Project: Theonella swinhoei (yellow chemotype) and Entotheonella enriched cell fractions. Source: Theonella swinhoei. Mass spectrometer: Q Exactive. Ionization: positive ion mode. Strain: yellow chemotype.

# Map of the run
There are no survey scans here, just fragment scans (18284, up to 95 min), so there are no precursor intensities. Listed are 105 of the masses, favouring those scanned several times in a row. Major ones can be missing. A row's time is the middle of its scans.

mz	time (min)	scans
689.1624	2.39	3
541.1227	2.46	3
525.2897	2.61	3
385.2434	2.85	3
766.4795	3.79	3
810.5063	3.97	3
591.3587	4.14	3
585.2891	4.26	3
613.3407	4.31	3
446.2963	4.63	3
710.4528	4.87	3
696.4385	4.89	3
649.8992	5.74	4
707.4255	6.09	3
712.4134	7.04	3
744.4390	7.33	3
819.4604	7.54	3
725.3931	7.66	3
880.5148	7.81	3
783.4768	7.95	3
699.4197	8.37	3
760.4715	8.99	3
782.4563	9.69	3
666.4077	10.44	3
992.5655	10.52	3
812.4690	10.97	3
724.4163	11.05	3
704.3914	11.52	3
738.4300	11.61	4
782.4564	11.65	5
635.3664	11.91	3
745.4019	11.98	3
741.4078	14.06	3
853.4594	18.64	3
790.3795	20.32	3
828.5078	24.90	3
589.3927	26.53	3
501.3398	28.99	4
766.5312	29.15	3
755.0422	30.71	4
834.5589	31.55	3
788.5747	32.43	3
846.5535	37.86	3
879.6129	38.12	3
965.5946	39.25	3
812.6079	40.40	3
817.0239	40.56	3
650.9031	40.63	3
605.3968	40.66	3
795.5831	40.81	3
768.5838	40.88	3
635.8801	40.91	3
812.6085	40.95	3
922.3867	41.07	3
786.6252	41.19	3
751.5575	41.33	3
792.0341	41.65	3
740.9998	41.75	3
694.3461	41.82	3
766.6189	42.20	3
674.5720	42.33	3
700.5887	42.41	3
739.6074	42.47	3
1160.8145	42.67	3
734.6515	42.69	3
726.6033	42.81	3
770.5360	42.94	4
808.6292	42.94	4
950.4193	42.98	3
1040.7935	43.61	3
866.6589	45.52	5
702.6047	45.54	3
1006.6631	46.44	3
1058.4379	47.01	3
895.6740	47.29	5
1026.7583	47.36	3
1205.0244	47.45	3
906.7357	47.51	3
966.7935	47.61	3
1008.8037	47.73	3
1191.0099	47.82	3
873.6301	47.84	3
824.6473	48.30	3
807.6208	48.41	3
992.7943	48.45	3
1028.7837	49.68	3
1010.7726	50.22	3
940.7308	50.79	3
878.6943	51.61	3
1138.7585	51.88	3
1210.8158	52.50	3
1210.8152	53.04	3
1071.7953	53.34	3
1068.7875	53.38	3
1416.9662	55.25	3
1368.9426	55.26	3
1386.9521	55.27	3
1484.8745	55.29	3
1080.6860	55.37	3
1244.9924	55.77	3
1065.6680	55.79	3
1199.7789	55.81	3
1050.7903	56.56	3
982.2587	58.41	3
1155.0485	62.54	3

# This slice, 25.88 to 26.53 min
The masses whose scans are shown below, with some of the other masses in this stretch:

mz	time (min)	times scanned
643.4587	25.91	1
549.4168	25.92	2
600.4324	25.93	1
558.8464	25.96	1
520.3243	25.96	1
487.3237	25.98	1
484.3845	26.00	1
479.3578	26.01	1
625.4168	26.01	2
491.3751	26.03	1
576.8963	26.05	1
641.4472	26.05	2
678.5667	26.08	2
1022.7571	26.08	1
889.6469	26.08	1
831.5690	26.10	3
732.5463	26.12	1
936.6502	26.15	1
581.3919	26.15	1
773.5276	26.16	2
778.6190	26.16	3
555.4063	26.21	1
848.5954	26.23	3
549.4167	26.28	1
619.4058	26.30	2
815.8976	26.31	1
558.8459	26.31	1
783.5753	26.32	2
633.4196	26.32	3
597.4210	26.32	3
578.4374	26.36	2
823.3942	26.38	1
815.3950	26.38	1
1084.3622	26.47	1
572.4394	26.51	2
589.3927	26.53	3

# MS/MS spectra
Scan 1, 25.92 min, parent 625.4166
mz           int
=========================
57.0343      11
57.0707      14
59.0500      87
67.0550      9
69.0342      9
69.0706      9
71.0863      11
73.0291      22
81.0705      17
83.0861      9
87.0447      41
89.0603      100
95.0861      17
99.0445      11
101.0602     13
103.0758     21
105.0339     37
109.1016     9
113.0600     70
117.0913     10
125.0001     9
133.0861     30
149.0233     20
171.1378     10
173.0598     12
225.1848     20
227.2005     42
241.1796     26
Low-mass fragments fit 89.0603 C4H9O2+, 87.0447 C4H7O2+, 83.0861 C6H11+, 81.0705 C6H9+, 73.0291 C3H5O2+, 71.0863 C5H11+, 69.0706 C5H9+, 67.0550 C5H7+, 59.0500 C3H7O+, 57.0707 C4H9+, 57.0343 C3H5O+. Formula candidates: C31H61O12+ 0.15.

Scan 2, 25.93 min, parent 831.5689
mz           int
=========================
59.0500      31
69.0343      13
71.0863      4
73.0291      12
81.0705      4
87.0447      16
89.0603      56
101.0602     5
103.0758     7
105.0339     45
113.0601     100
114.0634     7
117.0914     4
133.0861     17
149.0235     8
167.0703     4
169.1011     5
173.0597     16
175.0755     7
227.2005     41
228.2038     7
Low-mass fragments fit 89.0603 C4H9O2+, 87.0447 C4H7O2+, 73.0291 C3H5O2+, 59.0500 C3H7O+.

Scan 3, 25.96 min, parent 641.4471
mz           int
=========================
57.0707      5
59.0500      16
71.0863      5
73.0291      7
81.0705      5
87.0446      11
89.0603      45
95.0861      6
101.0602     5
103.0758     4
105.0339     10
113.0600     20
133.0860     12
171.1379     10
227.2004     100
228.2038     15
Tentative composition C32H65O12+. Confidence 0.51.
Peaks: 57.0707 C4H9+ | 59.0500 C3H7O+ | 71.0863 C5H11+ | 73.0291 C3H5O2+ | 81.0705 C6H9+ | 87.0446 C4H7O2+ | 89.0603 C4H9O2+ | 95.0861 C7H11+ | 101.0602 C5H9O2+ | 103.0758 C5H11O2+ | 105.0339 C7H5O+ | 113.0600 C6H9O2+ | 171.1379 C10H19O2+ | 227.2004 C14H27O2+
Ranked candidates for C32H64O12 [M+H]+: 0.21 CCCCCCCCCCCC(=O)OCCOCCOCCOCCOCCOCCOCCOCCOCCOCCO | 0.79 other

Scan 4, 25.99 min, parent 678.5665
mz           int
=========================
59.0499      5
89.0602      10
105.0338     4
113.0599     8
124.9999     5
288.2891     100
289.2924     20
Formula candidates: C41H76NO6+ 0.51. Top candidate: [M+NH4]+ of C41H72O6. Under C41H76NO6+: assigned product ions: 288.2891 C17H38NO2+, 113.0599 C6H9O2+, 105.0338 C7H5O+, 59.0499 C3H7O+.

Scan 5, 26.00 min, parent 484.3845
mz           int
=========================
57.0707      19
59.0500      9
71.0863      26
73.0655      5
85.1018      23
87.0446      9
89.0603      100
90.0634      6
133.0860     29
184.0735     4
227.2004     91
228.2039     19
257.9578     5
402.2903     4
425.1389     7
Tentatively CCCCCCCCCCOCCOCCOCCOCCOCCOCCOCCO or a related isomer (C24H50O8, [M+NH4]+). Confidence 0.51.
Peaks: 57.0707 C4H9+ | 59.0500 C3H7O+ | 71.0863 C5H11+ | 73.0655 C4H9O+ | 85.1018 C6H13+ | 87.0446 C4H7O2+ | 89.0603 C4H9O2+ | 227.2004 C14H27O2+
Ranked candidates for C24H50O8 [M+NH4]+: 0.21 CCCCCCCCCCOCCOCCOCCOCCOCCOCCOCCO | 0.79 other

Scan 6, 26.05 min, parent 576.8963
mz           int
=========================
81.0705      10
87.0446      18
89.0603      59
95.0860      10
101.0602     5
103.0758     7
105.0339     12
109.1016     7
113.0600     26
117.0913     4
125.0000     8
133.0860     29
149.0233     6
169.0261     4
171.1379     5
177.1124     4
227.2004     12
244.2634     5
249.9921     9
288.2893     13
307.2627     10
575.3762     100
Low-mass fragments fit 89.0603 C4H9O2+, 87.0446 C4H7O2+, 81.0705 C6H9+.

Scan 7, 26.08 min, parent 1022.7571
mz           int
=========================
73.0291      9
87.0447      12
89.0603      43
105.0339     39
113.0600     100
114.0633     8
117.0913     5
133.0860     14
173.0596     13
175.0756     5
Tentative composition C51H108NO18+. The call may need more than this one scan. Confidence 0.59.
Peaks: 73.0291 C3H5O2+ | 87.0447 C4H7O2+ | 89.0603 C4H9O2+ | 105.0339 C7H5O+ | 113.0600 C6H9O2+ | 117.0913 C6H13O2+ | 175.0756 C11H11O2+

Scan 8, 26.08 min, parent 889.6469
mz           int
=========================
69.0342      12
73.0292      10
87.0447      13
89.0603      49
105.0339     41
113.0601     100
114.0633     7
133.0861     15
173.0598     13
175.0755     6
Low-mass fragments fit 89.0603 C4H9O2+, 87.0447 C4H7O2+, 73.0292 C3H5O2+.

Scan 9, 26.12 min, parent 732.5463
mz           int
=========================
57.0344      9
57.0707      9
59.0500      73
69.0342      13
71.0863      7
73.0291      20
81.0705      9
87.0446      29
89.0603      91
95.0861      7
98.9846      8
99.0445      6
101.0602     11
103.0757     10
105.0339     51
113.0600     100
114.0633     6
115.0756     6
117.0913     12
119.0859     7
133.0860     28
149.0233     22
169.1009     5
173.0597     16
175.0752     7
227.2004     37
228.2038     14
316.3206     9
Tentative composition C36H78NO13+. Confidence 0.56.
Peaks: 57.0344 C3H5O+ | 57.0707 C4H9+ | 59.0500 C3H7O+ | 69.0342 C4H5O+ | 71.0863 C5H11+ | 73.0291 C3H5O2+ | 81.0705 C6H9+ | 87.0446 C4H7O2+ | 89.0603 C4H9O2+ | 95.0861 C7H11+ | 99.0445 C5H7O2+ | 101.0602 C5H9O2+ | 103.0757 C5H11O2+ | 105.0339 C7H5O+ | 113.0600 C6H9O2+ | 115.0756 C6H11O2+ | 117.0913 C6H13O2+ | 119.0859 C9H11+ | 169.1009 C13H13+ | 175.0752 C11H11O2+ | 227.2004 C14H27O2+ | 316.3206 C19H42NO2+

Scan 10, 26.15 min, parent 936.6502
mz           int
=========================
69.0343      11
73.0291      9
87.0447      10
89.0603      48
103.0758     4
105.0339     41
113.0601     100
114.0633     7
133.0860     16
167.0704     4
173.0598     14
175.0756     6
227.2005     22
Low-mass fragments fit 89.0603 C4H9O2+, 87.0447 C4H7O2+, 73.0291 C3H5O2+.

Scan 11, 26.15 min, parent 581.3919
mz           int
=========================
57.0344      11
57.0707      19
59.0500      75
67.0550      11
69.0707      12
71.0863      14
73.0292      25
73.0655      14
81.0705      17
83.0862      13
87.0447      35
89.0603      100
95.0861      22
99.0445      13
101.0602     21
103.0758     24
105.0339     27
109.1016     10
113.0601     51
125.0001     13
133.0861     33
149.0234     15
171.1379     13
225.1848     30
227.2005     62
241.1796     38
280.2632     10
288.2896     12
Tentative composition C40H53O3+. The call may need more than this one scan. Confidence 0.68.
Peaks: 57.0344 C3H5O+ | 57.0707 C4H9+ | 59.0500 C3H7O+ | 67.0550 C5H7+ | 69.0707 C5H9+ | 71.0863 C5H11+ | 73.0292 C3H5O2+ | 73.0655 C4H9O+ | 81.0705 C6H9+ | 83.0862 C6H11+ | 87.0447 C4H7O2+ | 95.0861 C7H11+ | 99.0445 C5H7O2+ | 101.0602 C5H9O2+ | 103.0758 C5H11O2+ | 105.0339 C7H5O+ | 109.1016 C8H13+ | 113.0601 C6H9O2+ | 171.1379 C10H19O2+ | 225.1848 C14H25O2+ | 227.2005 C14H27O2+ | 241.1796 C14H25O3+

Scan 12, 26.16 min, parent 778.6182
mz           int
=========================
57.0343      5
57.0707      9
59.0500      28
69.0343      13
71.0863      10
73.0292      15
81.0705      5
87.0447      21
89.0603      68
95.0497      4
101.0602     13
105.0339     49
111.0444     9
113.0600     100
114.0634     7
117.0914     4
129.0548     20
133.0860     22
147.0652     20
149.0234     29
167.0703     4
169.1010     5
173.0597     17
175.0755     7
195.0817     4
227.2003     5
Low-mass fragments fit 89.0603 C4H9O2+, 87.0447 C4H7O2+, 81.0705 C6H9+, 73.0292 C3H5O2+, 71.0863 C5H11+, 59.0500 C3H7O+, 57.0707 C4H9+.

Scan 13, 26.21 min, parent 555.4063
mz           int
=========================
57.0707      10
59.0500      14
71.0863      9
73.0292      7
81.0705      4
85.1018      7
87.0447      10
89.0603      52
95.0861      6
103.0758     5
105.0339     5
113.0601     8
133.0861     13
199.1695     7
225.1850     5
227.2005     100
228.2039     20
Low-mass fragments fit 89.0603 C4H9O2+, 87.0447 C4H7O2+, 85.1018 C6H13+, 73.0292 C3H5O2+, 71.0863 C5H11+, 59.0500 C3H7O+, 57.0707 C4H9+.

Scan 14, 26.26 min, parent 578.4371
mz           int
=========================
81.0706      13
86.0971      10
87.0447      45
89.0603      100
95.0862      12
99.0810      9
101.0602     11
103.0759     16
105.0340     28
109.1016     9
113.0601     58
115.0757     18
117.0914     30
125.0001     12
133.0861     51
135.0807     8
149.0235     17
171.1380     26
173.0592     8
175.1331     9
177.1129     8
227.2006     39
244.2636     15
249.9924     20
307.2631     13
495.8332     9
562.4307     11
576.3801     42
Low-mass fragments fit 89.0603 C4H9O2+, 87.0447 C4H7O2+, 86.0971 C5H12N+, 81.0706 C6H9+.

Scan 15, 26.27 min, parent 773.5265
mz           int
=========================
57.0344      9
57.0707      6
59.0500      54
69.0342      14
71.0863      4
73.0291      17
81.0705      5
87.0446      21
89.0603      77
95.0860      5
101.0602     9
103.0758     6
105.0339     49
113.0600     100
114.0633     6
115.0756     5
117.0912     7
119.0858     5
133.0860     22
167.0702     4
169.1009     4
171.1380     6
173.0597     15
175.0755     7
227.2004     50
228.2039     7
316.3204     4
Low-mass fragments fit 89.0603 C4H9O2+, 87.0446 C4H7O2+, 81.0705 C6H9+, 73.0291 C3H5O2+, 59.0500 C3H7O+, 57.0707 C4H9+, 57.0344 C3H5O+.

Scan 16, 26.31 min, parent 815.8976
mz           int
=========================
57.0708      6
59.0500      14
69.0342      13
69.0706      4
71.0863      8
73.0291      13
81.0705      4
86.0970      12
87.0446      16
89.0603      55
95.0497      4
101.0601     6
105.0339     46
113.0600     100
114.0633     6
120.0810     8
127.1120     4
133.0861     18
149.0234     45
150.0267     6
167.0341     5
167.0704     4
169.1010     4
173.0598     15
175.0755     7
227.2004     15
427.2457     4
Low-mass fragments fit 89.0603 C4H9O2+, 87.0446 C4H7O2+, 86.0970 C5H12N+, 73.0291 C3H5O2+, 71.0863 C5H11+, 59.0500 C3H7O+, 57.0708 C4H9+.

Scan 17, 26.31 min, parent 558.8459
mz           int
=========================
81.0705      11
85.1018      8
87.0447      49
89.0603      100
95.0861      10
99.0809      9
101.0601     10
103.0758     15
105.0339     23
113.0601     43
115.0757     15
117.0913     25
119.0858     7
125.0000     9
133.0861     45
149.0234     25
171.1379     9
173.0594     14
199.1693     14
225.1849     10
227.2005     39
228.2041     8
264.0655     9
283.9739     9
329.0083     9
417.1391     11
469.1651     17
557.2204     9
Low-mass fragments fit 89.0603 C4H9O2+, 87.0447 C4H7O2+, 85.1018 C6H13+, 81.0705 C6H9+.

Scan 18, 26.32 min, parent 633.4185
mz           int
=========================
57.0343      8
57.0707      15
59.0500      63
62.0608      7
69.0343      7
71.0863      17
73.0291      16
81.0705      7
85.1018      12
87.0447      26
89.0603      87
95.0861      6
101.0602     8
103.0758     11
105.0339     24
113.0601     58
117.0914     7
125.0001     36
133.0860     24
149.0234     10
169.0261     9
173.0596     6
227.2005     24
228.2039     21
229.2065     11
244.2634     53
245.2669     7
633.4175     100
Tentatively CCCCCCCCCCCC(=O)OCCOCCOCCOCCOCCOCCOCCOCCOCCOC or a related isomer (C31H62O11, [M+Na]+). This ion alone may not settle the call. Confidence 0.60.
Peaks: 57.0343 C3H5O+ | 57.0707 C4H9+ | 59.0500 C3H7O+ | 69.0343 C4H5O+ | 71.0863 C5H11+ | 73.0291 C3H5O2+ | 81.0705 C6H9+ | 85.1018 C6H13+ | 87.0447 C4H7O2+ | 89.0603 C4H9O2+ | 95.0861 C7H11+ | 101.0602 C5H9O2+ | 103.0758 C5H11O2+ | 105.0339 C7H5O+ | 113.0601 C6H9O2+ | 117.0914 C6H13O2+ | 227.2005 C14H27O2+ | 633.4175 C31H62NaO11+ precursor

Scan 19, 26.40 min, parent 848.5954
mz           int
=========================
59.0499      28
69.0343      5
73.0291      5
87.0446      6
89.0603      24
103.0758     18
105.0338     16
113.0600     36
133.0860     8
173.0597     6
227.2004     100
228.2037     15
[M+NH4]+ of C41H82O16; probably CCCCCCCCCCCC(=O)OCCOCCOCCOCCOCCOCCOCCOCCOCCOCCOCCOCCOCCOCCOC or a near isomer. Confidence 0.74.
Peaks: 59.0499 C3H7O+ | 69.0343 C4H5O+ | 73.0291 C3H5O2+ | 87.0446 C4H7O2+ | 89.0603 C4H9O2+ | 103.0758 C5H11O2+ | 105.0338 C7H5O+ | 113.0600 C6H9O2+ | 227.2004 C14H27O2+

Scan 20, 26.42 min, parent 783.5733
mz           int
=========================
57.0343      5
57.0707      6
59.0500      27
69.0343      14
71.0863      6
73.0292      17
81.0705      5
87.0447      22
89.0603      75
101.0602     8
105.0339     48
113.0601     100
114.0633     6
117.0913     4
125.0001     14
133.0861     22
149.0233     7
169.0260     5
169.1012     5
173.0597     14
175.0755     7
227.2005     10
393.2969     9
Low-mass fragments fit 89.0603 C4H9O2+, 87.0447 C4H7O2+, 81.0705 C6H9+, 73.0292 C3H5O2+, 71.0863 C5H11+, 59.0500 C3H7O+, 57.0707 C4H9+.

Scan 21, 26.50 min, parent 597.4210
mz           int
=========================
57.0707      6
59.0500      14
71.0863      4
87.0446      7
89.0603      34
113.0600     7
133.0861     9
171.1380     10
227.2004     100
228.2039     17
Tentative composition C30H61O11+. Confidence 0.68.
Peaks: 57.0707 C4H9+ | 59.0500 C3H7O+ | 71.0863 C5H11+ | 87.0446 C4H7O2+ | 89.0603 C4H9O2+ | 113.0600 C6H9O2+ | 171.1380 C10H19O2+ | 227.2004 C14H27O2+
Ranked candidates for C30H60O11 [M+H]+: 0.28 CCCCCCCCCCCC(=O)OCCOCCOCCOCCOCCOCCOCCOCCOCCO | 0.72 other

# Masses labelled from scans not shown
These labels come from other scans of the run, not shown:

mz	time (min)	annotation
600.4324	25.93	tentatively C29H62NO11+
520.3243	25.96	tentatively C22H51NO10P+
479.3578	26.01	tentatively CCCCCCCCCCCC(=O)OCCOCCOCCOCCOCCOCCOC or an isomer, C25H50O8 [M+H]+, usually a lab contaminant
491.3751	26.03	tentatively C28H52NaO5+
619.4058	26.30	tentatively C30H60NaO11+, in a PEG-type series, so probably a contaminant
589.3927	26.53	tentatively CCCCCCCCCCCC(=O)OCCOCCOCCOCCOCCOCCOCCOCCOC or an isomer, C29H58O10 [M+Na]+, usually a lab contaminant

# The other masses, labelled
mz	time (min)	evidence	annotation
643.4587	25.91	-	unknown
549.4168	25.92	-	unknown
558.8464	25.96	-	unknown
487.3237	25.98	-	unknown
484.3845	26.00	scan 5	tentatively CCCCCCCCCCOCCOCCOCCOCCOCCOCCOCCO or an isomer, C24H50O8 [M+NH4]+, usually a lab contaminant
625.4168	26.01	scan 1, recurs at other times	unknown (perhaps background, or a peak's tail)
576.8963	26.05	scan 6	unknown
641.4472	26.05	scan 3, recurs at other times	tentatively C32H65O12+ (perhaps background, or a peak's tail)
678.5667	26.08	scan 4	unknown
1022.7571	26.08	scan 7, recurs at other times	tentatively C51H108NO18+ (perhaps background, or a peak's tail)
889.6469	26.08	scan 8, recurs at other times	unknown (perhaps background, or a peak's tail)
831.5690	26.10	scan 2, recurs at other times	unknown (perhaps background, or a peak's tail)
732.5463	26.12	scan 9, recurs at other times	tentatively C36H78NO13+ (perhaps background, or a peak's tail)
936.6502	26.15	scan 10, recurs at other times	unknown (perhaps background, or a peak's tail)
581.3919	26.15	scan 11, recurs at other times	tentatively C40H53O3+ (perhaps background, or a peak's tail)
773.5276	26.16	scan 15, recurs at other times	unknown (perhaps background, or a peak's tail)
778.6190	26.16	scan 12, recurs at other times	unknown (perhaps background, or a peak's tail)
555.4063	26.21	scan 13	unknown
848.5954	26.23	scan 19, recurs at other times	likely CCCCCCCCCCCC(=O)OCCOCCOCCOCCOCCOCCOCCOCCOCCOCCOCCOCCOCCOCCOC or an isomer, C41H82O16 [M+NH4]+, usually a lab contaminant (perhaps background, or a peak's tail)
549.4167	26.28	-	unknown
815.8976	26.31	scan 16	unknown
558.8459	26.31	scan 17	unknown
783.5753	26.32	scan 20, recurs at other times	unknown (perhaps background, or a peak's tail)
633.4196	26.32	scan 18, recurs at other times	tentatively CCCCCCCCCCCC(=O)OCCOCCOCCOCCOCCOCCOCCOCCOCCOC or an isomer, C31H62O11 [M+Na]+, usually a lab contaminant (perhaps background, or a peak's tail)
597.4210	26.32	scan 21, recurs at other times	tentatively C30H61O11+ (perhaps background, or a peak's tail)
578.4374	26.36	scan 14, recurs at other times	unknown (perhaps background, or a peak's tail)
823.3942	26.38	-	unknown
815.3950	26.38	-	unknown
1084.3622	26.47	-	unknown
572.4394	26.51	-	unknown